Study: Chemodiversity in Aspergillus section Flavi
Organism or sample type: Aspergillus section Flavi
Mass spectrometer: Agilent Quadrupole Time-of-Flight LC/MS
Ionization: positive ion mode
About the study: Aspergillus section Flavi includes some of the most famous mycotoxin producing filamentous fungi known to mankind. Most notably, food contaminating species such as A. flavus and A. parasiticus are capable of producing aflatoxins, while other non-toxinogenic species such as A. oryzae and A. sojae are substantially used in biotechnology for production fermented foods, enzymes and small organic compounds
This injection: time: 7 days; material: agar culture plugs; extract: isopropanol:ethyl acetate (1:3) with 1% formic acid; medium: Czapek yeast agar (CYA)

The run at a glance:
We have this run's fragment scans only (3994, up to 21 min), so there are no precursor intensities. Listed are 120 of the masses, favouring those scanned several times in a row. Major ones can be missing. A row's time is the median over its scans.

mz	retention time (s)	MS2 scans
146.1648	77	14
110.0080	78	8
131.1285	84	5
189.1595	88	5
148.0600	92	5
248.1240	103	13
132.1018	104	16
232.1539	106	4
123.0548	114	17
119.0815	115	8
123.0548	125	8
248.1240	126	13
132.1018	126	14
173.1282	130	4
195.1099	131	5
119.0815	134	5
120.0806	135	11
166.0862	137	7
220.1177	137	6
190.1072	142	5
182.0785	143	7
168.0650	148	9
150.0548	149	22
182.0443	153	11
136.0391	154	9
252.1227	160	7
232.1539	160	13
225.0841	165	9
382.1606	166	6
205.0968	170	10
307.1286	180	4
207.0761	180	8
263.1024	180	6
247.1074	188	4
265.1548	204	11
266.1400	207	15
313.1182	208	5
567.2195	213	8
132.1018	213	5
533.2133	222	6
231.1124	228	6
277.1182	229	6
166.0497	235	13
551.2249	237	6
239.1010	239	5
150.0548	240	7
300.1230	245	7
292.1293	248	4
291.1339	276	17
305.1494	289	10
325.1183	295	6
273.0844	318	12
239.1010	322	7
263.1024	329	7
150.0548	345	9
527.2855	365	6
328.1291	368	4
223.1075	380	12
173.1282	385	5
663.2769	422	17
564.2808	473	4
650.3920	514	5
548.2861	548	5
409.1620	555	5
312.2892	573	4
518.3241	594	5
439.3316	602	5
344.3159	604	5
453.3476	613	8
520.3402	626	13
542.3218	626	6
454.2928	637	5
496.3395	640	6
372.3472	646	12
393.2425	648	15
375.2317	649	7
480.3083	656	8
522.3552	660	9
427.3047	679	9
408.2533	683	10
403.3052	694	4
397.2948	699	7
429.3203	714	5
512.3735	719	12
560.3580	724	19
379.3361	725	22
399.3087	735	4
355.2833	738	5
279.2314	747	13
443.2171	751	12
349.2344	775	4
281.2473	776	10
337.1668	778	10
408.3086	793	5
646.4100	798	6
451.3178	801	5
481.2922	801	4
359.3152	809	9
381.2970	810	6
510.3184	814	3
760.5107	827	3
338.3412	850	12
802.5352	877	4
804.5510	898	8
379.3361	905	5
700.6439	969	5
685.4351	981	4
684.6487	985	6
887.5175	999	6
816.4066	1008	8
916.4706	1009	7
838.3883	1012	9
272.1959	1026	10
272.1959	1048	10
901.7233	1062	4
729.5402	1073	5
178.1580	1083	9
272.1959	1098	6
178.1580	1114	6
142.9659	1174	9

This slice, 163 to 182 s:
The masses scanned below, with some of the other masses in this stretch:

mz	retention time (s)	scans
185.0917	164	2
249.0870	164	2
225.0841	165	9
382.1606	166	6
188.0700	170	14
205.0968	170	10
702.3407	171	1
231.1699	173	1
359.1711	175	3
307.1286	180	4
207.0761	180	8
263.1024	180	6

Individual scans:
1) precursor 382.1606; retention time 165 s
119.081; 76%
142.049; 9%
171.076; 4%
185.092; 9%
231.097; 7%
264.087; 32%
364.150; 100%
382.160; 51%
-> Ion C17H24N3O7+, likely [M+H]+ of C17H23N3O7; structure open. Estimated probability 0.92. Likely class: Carboxylic acids and derivatives. A better scan would help confirm this.
Assigned peaks:
382.160 C17H24N3O7+ precursor
364.150 C17H22N3O6+ (loss of H2O)
264.087 C13H14NO5+
231.097 C9H15N2O5+
185.092 C8H13N2O3+
171.076 C7H11N2O3+
142.049 C6H8NO3+
119.081 C4H11N2O2+

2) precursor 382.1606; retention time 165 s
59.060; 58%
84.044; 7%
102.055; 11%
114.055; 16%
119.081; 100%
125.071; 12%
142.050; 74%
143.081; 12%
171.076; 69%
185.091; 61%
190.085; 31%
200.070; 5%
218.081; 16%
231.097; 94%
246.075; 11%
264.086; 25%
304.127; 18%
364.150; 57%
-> Ion C17H24N3O7+, likely [M+H]+ of C17H23N3O7; structure open. Estimated probability 0.98. Likely class: Carboxylic acids and derivatives.
Assigned peaks:
364.150 C17H22N3O6+ (loss of H2O)
304.127 C15H18N3O4+ (loss of C2H6O3)
264.086 C13H14NO5+
246.075 C13H12NO4+
231.097 C9H15N2O5+
218.081 C12H12NO3+
200.070 C12H10NO2+
190.085 C11H12NO2+
185.091 C8H13N2O3+
171.076 C7H11N2O3+
143.081 C6H11N2O2+
142.050 C6H8NO3+
125.071 C6H9N2O+
119.081 C4H11N2O2+
114.055 C5H8NO2+
102.055 C4H8NO2+
84.044 C4H6NO+
59.060 C2H7N2+

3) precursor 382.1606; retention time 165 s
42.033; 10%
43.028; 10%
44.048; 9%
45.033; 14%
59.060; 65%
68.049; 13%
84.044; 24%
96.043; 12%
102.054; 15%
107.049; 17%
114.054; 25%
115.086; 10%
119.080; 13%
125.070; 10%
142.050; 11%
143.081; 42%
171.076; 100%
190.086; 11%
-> Tentative composition C17H24N3O7+. Estimated probability 0.76.
Assigned peaks:
190.086 C11H12NO2+
171.076 C7H11N2O3+
143.081 C6H11N2O2+
142.050 C6H8NO3+
125.070 C6H9N2O+
119.080 C4H11N2O2+
115.086 C5H11N2O+
114.054 C5H8NO2+
107.049 C7H7O+
102.054 C4H8NO2+
96.043 C5H6NO+
84.044 C4H6NO+
68.049 C4H6N+
59.060 C2H7N2+
45.033 C2H5O+
44.048 C2H6N+
42.033 C2H4N+

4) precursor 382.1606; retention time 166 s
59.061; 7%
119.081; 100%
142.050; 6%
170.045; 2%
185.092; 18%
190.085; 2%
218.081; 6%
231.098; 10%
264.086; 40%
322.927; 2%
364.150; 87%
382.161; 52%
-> Ion C17H24N3O7+, likely [M+H]+ of C17H23N3O7; structure open. Estimated probability 0.92. Likely class: Carboxylic acids and derivatives. A better scan would help confirm this.
Assigned peaks:
382.161 C17H24N3O7+ precursor
364.150 C17H22N3O6+ (loss of H2O)
264.086 C13H14NO5+
231.098 C9H15N2O5+
218.081 C12H12NO3+
185.092 C8H13N2O3+
142.050 C6H8NO3+
119.081 C4H11N2O2+
59.061 C2H7N2+

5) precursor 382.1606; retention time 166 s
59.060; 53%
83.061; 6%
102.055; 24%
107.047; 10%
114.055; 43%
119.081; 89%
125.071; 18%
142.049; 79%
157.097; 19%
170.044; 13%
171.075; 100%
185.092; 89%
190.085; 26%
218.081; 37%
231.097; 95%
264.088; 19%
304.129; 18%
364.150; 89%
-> Ion C17H24N3O7+, likely [M+H]+ of C17H23N3O7; structure open. Estimated probability 0.98. Likely class: Carboxylic acids and derivatives.
Assigned peaks:
364.150 C17H22N3O6+ (loss of H2O)
304.129 C15H18N3O4+ (loss of C2H6O3)
264.088 C16H12N2O2+•
231.097 C9H15N2O5+
218.081 C12H12NO3+
190.085 C11H12NO2+
185.092 C8H13N2O3+
171.075 C7H11N2O3+
170.044 C7H8NO4+
157.097 C7H13N2O2+
142.049 C6H8NO3+
125.071 C6H9N2O+
119.081 C4H11N2O2+
114.055 C5H8NO2+
107.047 C5H5N3+•
102.055 C4H8NO2+
83.061 C4H7N2+
59.060 C2H7N2+

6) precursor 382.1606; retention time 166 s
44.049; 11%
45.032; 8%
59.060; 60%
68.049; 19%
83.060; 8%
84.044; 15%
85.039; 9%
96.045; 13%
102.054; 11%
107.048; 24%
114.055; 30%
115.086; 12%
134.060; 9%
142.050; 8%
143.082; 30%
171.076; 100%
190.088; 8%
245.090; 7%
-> Tentative composition C17H24N3O7+. Estimated probability 0.76.
Assigned peaks:
245.090 C13H13N2O3+
171.076 C7H11N2O3+
143.082 C6H11N2O2+
142.050 C6H8NO3+
134.060 C8H8NO+
115.086 C5H11N2O+
114.055 C5H8NO2+
102.054 C4H8NO2+
96.045 C5H6NO+
85.039 C3H5N2O+
84.044 C4H6NO+
83.060 C4H7N2+
68.049 C4H6N+
59.060 C2H7N2+
45.032 C2H5O+
44.049 C2H6N+

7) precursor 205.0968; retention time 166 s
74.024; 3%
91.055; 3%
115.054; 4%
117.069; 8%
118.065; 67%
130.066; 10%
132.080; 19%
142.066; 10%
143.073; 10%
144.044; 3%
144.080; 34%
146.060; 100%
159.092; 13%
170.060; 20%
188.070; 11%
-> C11H12N2O2, seen as [M+H]+. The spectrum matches Tryptophan, NC(Cc1c[nH]c2ccccc12)C(=O)O (MSI level 2). (Organoheterocyclic compounds / Indoles and derivatives).
Assigned peaks:
188.070 C11H10NO2+ (loss of NH3)
170.060 C11H8NO+ (loss of H2O + NH3)
159.092 C10H11N2+ tryptophan immonium
146.060 C9H8NO+ (loss of C2H5NO)
144.080 C10H10N+ (loss of CH3NO2)
144.044 C9H6NO+ (loss of C2H7NO)
143.073 C10H9N+•
142.066 C10H8N+ (loss of CH5NO2)
132.080 C9H10N+ (loss of C2H3NO2)
130.066 C9H8N+ indolylmethyl (quinolinium)
118.065 C8H8N+ (loss of C3H5NO2)
117.069 C9H9+ (loss of C2H4N2O2)
115.054 C9H7+ (loss of C2H6N2O2)
91.055 C7H7+
74.024 C2H4NO2+

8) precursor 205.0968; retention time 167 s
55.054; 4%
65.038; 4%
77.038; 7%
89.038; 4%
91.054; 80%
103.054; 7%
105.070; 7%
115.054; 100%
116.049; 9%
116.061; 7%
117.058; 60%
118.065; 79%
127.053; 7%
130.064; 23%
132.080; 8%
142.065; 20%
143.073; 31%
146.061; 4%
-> Neutral formula C11H12N2O2 ([M+H]+); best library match Tryptophan, SMILES C(N)(Cc1c[nH]c2ccccc12)C(=O)O.
Assigned peaks:
143.073 C10H9N+•
142.065 C10H8N+ (loss of CH5NO2)
132.080 C9H10N+ (loss of C2H3NO2)
130.064 C9H8N+ indolylmethyl (quinolinium)
127.053 C10H7+ (loss of CH6N2O2)
118.065 C8H8N+ (loss of C3H5NO2)
117.058 C8H7N+•
115.054 C9H7+ (loss of C2H6N2O2)
105.070 C8H9+
103.054 C8H7+
91.054 C7H7+
89.038 C7H5+
77.038 C6H5+ phenyl
65.038 C5H5+

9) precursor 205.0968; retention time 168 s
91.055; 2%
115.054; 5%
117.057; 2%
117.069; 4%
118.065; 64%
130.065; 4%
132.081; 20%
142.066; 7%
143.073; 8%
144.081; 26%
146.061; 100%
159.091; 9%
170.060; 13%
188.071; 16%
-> Putatively Tryptophan (C11H12N2O2, [M+H]+): C(c1c[nH]c2ccccc12)C(N)C(=O)O.
Assigned peaks:
188.071 C11H10NO2+ (loss of NH3)
170.060 C11H8NO+ (loss of H2O + NH3)
159.091 C10H11N2+ tryptophan immonium
146.061 C9H8NO+ (loss of C2H5NO)
144.081 C10H10N+ (loss of CH3NO2)
132.081 C9H10N+ (loss of C2H3NO2)
130.065 C9H8N+ indolylmethyl (quinolinium)
118.065 C8H8N+ (loss of C3H5NO2)
117.069 C9H9+ (loss of C2H4N2O2)
115.054 C9H7+ (loss of C2H6N2O2)
91.055 C7H7+

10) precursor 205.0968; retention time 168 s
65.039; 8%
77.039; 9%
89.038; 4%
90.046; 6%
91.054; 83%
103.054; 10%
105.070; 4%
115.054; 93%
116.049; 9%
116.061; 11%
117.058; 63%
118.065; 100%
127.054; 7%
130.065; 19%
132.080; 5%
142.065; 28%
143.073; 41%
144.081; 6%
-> [M+H]+ of Tryptophan (C11H12N2O2); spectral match. NC(Cc1c[nH]c2ccccc12)C(=O)O.
Assigned peaks:
144.081 C10H10N+ (loss of CH3NO2)
143.073 C10H9N+•
142.065 C10H8N+ (loss of CH5NO2)
132.080 C9H10N+ (loss of C2H3NO2)
130.065 C9H8N+ indolylmethyl (quinolinium)
127.054 C10H7+ (loss of CH6N2O2)
118.065 C8H8N+ (loss of C3H5NO2)
117.058 C8H7N+•
115.054 C9H7+ (loss of C2H6N2O2)
105.070 C8H9+
103.054 C8H7+
91.054 C7H7+
89.038 C7H5+
65.039 C5H5+

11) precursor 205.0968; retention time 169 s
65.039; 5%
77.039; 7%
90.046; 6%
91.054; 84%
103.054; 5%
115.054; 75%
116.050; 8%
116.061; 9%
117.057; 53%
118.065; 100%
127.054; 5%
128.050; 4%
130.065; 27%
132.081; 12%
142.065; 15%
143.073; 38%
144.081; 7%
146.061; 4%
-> Level 2: Tryptophan | C11H12N2O2 | [M+H]+ | NC(Cc1c[nH]c2ccccc12)C(=O)O.
Assigned peaks:
144.081 C10H10N+ (loss of CH3NO2)
143.073 C10H9N+•
142.065 C10H8N+ (loss of CH5NO2)
132.081 C9H10N+ (loss of C2H3NO2)
130.065 C9H8N+ indolylmethyl (quinolinium)
128.050 C9H6N+ (loss of C2H7NO2)
127.054 C10H7+ (loss of CH6N2O2)
118.065 C8H8N+ (loss of C3H5NO2)
117.057 C8H7N+•
116.050 C8H6N+ (loss of C3H7NO2)
115.054 C9H7+ (loss of C2H6N2O2)
103.054 C8H7+
91.054 C7H7+
65.039 C5H5+

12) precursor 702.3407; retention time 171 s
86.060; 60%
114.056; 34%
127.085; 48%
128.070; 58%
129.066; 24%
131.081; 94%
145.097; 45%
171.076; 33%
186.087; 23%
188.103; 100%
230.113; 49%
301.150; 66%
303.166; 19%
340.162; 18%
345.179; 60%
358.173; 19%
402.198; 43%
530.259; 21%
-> Ion C28H48N9O12+, likely [M+H]+ of C28H47N9O12; structure open. Estimated probability 0.92. Likely class: Carboxylic acids and derivatives.
Ranked candidates for C28H47N9O12 [M+H]+:
CC(=O)N(O)CCCC1NC(=O)CNC(=O)CNC(=O)C(C)NC(=O)C(CCCN(O)C(C)=O)NC(=O)C(CCCN(O)C(C)=O)NC1=O (in silico), p=0.15
CC(=O)N(O)CCCC1N=C(O)CN=C(O)C(C)N=C(O)CN=C(O)C(CCCN(O)C(C)=O)N=C(O)C(CCCN(O)C(C)=O)N=C1O, p=0.05
something else, p=0.80
Assigned peaks:
188.103 C7H14N3O3+
186.087 C7H12N3O3+
171.076 C7H11N2O3+
145.097 C6H13N2O2+
131.081 C5H11N2O2+
129.066 C5H9N2O2+
128.070 C6H10NO2+
114.056 C5H8NO2+
86.060 C4H8NO+

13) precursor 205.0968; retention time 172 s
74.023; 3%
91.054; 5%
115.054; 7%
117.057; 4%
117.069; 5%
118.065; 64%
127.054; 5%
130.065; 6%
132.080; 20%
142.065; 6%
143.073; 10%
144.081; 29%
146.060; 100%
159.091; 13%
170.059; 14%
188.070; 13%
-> Neutral formula C11H12N2O2 ([M+H]+); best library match Tryptophan, SMILES NC(Cc1c[nH]c2ccccc12)C(=O)O.
Assigned peaks:
188.070 C11H10NO2+ (loss of NH3)
170.059 C11H8NO+ (loss of H2O + NH3)
159.091 C10H11N2+ tryptophan immonium
146.060 C9H8NO+ (loss of C2H5NO)
144.081 C10H10N+ (loss of CH3NO2)
142.065 C10H8N+ (loss of CH5NO2)
132.080 C9H10N+ (loss of C2H3NO2)
130.065 C9H8N+ indolylmethyl (quinolinium)
118.065 C8H8N+ (loss of C3H5NO2)
117.069 C9H9+ (loss of C2H4N2O2)
115.054 C9H7+ (loss of C2H6N2O2)
91.054 C7H7+
74.023 C2H4NO2+

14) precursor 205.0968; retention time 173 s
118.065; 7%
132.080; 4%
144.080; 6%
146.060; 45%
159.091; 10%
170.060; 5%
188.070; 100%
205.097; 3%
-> Neutral formula C11H12N2O2 ([M+H]+); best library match Tryptophan, SMILES c1ccc2[nH]cc(CC(N)C(=O)O)c2c1. The spectrum does not separate it from O=C(O)CNCc1c[nH]c2ccccc12. (Indoles and derivatives).
Assigned peaks:
205.097 C11H13N2O2+ precursor
188.070 C11H10NO2+ (loss of NH3)
170.060 C11H8NO+ (loss of H2O + NH3)
159.091 C10H11N2+ (loss of CH2O2)
146.060 C9H8NO+ (loss of C2H5NO)
144.080 C10H10N+ (loss of CH3NO2)
132.080 C9H10N+ (loss of C2H3NO2)
118.065 C8H8N+ (loss of C3H5NO2)

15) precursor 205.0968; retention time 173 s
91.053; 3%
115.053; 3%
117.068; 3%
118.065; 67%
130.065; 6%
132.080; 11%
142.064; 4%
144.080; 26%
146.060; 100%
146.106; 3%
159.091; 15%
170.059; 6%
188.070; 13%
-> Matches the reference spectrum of Tryptophan. Formula C11H12N2O2, ion [M+H]+, structure NC(Cc1c[nH]c2ccccc12)C(=O)O. Class: Organoheterocyclic compounds > Indoles and derivatives.
Assigned peaks:
188.070 C11H10NO2+ (loss of NH3)
170.059 C11H8NO+ (loss of H2O + NH3)
159.091 C10H11N2+ tryptophan immonium
146.060 C9H8NO+ (loss of C2H5NO)
144.080 C10H10N+ (loss of CH3NO2)
142.064 C10H8N+ (loss of CH5NO2)
132.080 C9H10N+ (loss of C2H3NO2)
130.065 C9H8N+ indolylmethyl (quinolinium)
118.065 C8H8N+ (loss of C3H5NO2)
115.053 C9H7+ (loss of C2H6N2O2)

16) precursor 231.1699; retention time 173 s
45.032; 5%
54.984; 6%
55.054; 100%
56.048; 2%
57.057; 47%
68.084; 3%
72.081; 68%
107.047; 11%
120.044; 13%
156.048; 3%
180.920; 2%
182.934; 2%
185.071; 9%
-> Tentatively Valylleucine, CC(C)CC(NC(=O)C(N)C(C)C)C(=O)O or a related isomer (C11H22N2O3, [M+H]+). Estimated probability 0.57.
Assigned peaks:
120.044 C7H6NO+
72.081 C4H10N+
55.054 C4H7+

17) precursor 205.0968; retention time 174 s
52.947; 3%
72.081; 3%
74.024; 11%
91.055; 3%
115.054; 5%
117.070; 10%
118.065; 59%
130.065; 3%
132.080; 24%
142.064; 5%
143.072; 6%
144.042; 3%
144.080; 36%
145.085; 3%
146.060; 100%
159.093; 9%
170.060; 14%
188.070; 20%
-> C11H12N2O2, seen as [M+H]+. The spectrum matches Tryptophan, NC(Cc1c[nH]c2ccccc12)C(=O)O (MSI level 2). Class: Indoles and derivatives.
Assigned peaks:
188.070 C11H10NO2+ (loss of NH3)
170.060 C11H8NO+ (loss of H2O + NH3)
146.060 C9H8NO+ (loss of C2H5NO)
144.080 C10H10N+ (loss of CH3NO2)
142.064 C10H8N+ (loss of CH5NO2)
132.080 C9H10N+ (loss of C2H3NO2)
130.065 C9H8N+ indolylmethyl (quinolinium)
118.065 C8H8N+ (loss of C3H5NO2)
117.070 C9H9+ (loss of C2H4N2O2)
115.054 C9H7+ (loss of C2H6N2O2)
91.055 C7H7+
74.024 C2H4NO2+

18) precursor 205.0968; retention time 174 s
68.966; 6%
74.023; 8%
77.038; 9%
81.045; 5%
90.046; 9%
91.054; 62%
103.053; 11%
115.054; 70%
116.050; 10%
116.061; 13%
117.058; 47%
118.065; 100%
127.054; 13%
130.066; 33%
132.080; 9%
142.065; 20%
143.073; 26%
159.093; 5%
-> Ion C11H13N2O2+, likely [M+H]+ of C11H12N2O2; structure open. Estimated probability 0.96.
Assigned peaks:
143.073 C10H9N+•
142.065 C10H8N+ (loss of CH5NO2)
132.080 C9H10N+ (loss of C2H3NO2)
130.066 C9H8N+ (loss of C2H5NO2)
127.054 C10H7+ (loss of CH6N2O2)
118.065 C8H8N+ (loss of C3H5NO2)
117.058 C8H7N+•
116.061 C9H8+•
116.050 C8H6N+ (loss of C3H7NO2)
115.054 C9H7+ (loss of C2H6N2O2)
103.053 C8H7+
91.054 C7H7+
81.045 C4H5N2+
77.038 C6H5+
74.023 C2H4NO2+

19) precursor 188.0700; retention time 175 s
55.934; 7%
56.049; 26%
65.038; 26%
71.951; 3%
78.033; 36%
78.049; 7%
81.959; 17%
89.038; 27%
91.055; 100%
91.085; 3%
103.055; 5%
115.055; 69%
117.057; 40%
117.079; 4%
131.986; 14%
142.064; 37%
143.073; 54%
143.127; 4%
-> Elutes with scan 7, and the two masses fit one molecule, C11H12N2O2, as [M+H]+ there and [M+H-NH3]+ here. That would make the ion C11H10NO2+.
Assigned peaks:
143.073 C10H9N+•
142.064 C10H8N+ (loss of CH2O2)
117.057 C8H7N+•
115.055 C9H7+ (loss of C2H3NO2)
91.055 C7H7+ (loss of C4H3NO2)
89.038 C7H5+ (loss of C4H5NO2)
78.033 C5H4N+
65.038 C5H5+

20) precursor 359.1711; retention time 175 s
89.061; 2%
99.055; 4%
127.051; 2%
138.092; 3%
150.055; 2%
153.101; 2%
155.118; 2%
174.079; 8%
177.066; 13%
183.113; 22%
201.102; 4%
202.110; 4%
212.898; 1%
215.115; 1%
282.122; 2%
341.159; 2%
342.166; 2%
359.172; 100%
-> Candidate ion formulas, none certain: C18H23N4O4+, score 0.60. If right, neutral C18H22N4O4, [M+H]+. If C18H23N4O4+: assigned product ions: 341.159 C18H21N4O3+, 282.122 C16H16N3O2+, 201.102 C12H13N2O+, 183.113 C9H15N2O2+, 177.066 C9H9N2O2+, 155.118 C8H15N2O+, 153.101 C8H13N2O+, 150.055 C8H8NO2+, 127.051 C5H7N2O2+, 99.055 C4H7N2O+.

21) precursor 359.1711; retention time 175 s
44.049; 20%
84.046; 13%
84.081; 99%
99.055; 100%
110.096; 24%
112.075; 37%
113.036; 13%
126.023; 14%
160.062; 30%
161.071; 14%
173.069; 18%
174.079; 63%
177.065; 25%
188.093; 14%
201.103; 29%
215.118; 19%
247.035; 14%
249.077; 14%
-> Fragments with one fitting formula: 110.096 C7H12N+, 99.055 C4H7N2O+, 84.081 C5H10N+, 44.049 C2H6N+. Commonly read as 84.081 (lysine or pipecolate immonium), though other structures fit.

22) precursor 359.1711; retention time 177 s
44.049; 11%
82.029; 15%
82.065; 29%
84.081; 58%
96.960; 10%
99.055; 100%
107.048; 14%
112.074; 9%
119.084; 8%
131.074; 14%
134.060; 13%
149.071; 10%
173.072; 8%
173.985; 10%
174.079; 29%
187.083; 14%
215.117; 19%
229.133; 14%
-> Fragments with one fitting formula: 99.055 C4H7N2O+, 84.081 C5H10N+, 82.065 C5H8N+, 82.029 C4H4NO+, 44.049 C2H6N+. Commonly read as 84.081 (lysine or pipecolate immonium), though other structures fit. Candidate ion formulas, none certain: C18H23N4O4+, score 0.42.

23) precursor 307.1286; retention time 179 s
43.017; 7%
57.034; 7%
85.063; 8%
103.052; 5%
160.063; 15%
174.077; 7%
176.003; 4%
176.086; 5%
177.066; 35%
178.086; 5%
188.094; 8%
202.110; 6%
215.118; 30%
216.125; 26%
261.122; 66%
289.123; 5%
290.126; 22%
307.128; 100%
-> Tentative composition C15H19N2O5+. Estimated probability 0.65.
Assigned peaks:
307.128 C15H19N2O5+ precursor
290.126 C15H18N2O4+•
261.122 C14H17N2O3+ (loss of CH2O2)
216.125 C13H16N2O+•
215.118 C13H15N2O+ (loss of C2H4O4)
188.094 C11H12N2O+•
178.086 C10H12NO2+
177.066 C9H9N2O2+
160.063 C9H8N2O+•
57.034 C3H5O+
43.017 C2H3O+

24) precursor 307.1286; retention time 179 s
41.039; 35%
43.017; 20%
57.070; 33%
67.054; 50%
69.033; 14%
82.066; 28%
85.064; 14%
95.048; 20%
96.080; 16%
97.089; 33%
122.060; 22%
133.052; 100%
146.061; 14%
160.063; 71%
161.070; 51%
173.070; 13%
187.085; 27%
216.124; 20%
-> Tentative composition C15H19N2O5+. Estimated probability 0.55.
Ranked candidates for C15H18N2O5 [M+H]+:
COC(=O)c1ccc(NC(=O)C(=O)NCC2CCCO2)cc1, p=0.07
dimethyl 2-(7-amino-3-oxo-1H-isoindol-2-yl)pentanedioate, COC(=O)CCC(C(=O)OC)N1Cc2c(N)cccc2C1=O, p=0.05
something else, p=0.88
Assigned peaks:
216.124 C13H16N2O+•
173.070 C10H9N2O+
161.070 C9H9N2O+
160.063 C9H8N2O+•
146.061 C9H8NO+
133.052 C8H7NO+•
122.060 C7H8NO+
96.080 C6H10N+
95.048 C6H7O+
85.064 C5H9O+
82.066 C5H8N+
69.033 C4H5O+
67.054 C5H7+
57.070 C4H9+
43.017 C2H3O+
41.039 C3H5+

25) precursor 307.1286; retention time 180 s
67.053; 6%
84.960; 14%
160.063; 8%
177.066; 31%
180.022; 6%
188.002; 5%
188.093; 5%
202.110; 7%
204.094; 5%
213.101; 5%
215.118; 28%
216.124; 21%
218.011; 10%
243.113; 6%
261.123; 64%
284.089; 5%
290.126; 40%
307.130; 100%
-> Tentative composition C15H19N2O5+. Estimated probability 0.65.
Assigned peaks:
307.130 C15H19N2O5+ precursor
290.126 C15H18N2O4+•
261.123 C14H17N2O3+ (loss of CH2O2)
243.113 C14H15N2O2+ (loss of CH2O2 + H2O)
216.124 C13H16N2O+•
215.118 C13H15N2O+ (loss of C2H4O4)
213.101 C13H13N2O+ (loss of C2H6O4)
202.110 C12H14N2O+•
177.066 C9H9N2O2+
160.063 C9H8N2O+•

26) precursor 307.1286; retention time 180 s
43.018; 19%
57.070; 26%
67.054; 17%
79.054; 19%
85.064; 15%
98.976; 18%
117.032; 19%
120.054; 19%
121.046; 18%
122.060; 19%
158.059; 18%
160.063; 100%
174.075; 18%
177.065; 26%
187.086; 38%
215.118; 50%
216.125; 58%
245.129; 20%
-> Tentative composition C15H19N2O5+. Estimated probability 0.52.
Assigned peaks:
245.129 C14H17N2O2+ (loss of CH2O3)
216.125 C13H16N2O+•
215.118 C13H15N2O+ (loss of C2H4O4)
187.086 C11H11N2O+
177.065 C9H9N2O2+
174.075 C7H12NO4+
160.063 C9H8N2O+•
158.059 C10H8NO+
122.060 C7H8NO+
117.032 C8H5O+
85.064 C5H9O+
79.054 C6H7+
67.054 C5H7+
57.070 C4H9+
43.018 C2H3O+

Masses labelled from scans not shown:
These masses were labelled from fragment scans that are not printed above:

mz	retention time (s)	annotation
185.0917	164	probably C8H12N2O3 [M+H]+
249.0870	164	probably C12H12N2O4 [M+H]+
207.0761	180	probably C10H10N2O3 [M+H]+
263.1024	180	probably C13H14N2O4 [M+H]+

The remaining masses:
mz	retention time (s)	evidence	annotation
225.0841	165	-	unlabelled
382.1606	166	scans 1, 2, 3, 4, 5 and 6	probably C17H23N3O7 [M+H]+
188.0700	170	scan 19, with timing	probably [M+H-NH3]+ of the molecule that gives 205.0968 (putatively Tryptophan)
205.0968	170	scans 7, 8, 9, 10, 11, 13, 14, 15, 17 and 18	putatively Tryptophan, C11H12N2O2 [M+H]+
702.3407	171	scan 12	probably C28H47N9O12 [M+H]+
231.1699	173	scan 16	tentatively Valylleucine or an isomer, C11H22N2O3 [M+H]+
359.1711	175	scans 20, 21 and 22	unlabelled
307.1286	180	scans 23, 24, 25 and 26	tentatively C15H19N2O5+

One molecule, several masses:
- At 170 s, 2 masses probably come from one molecule, putatively Tryptophan (C11H12N2O2): 205.0968 [M+H]+ and 188.0700 [M+H-NH3]+.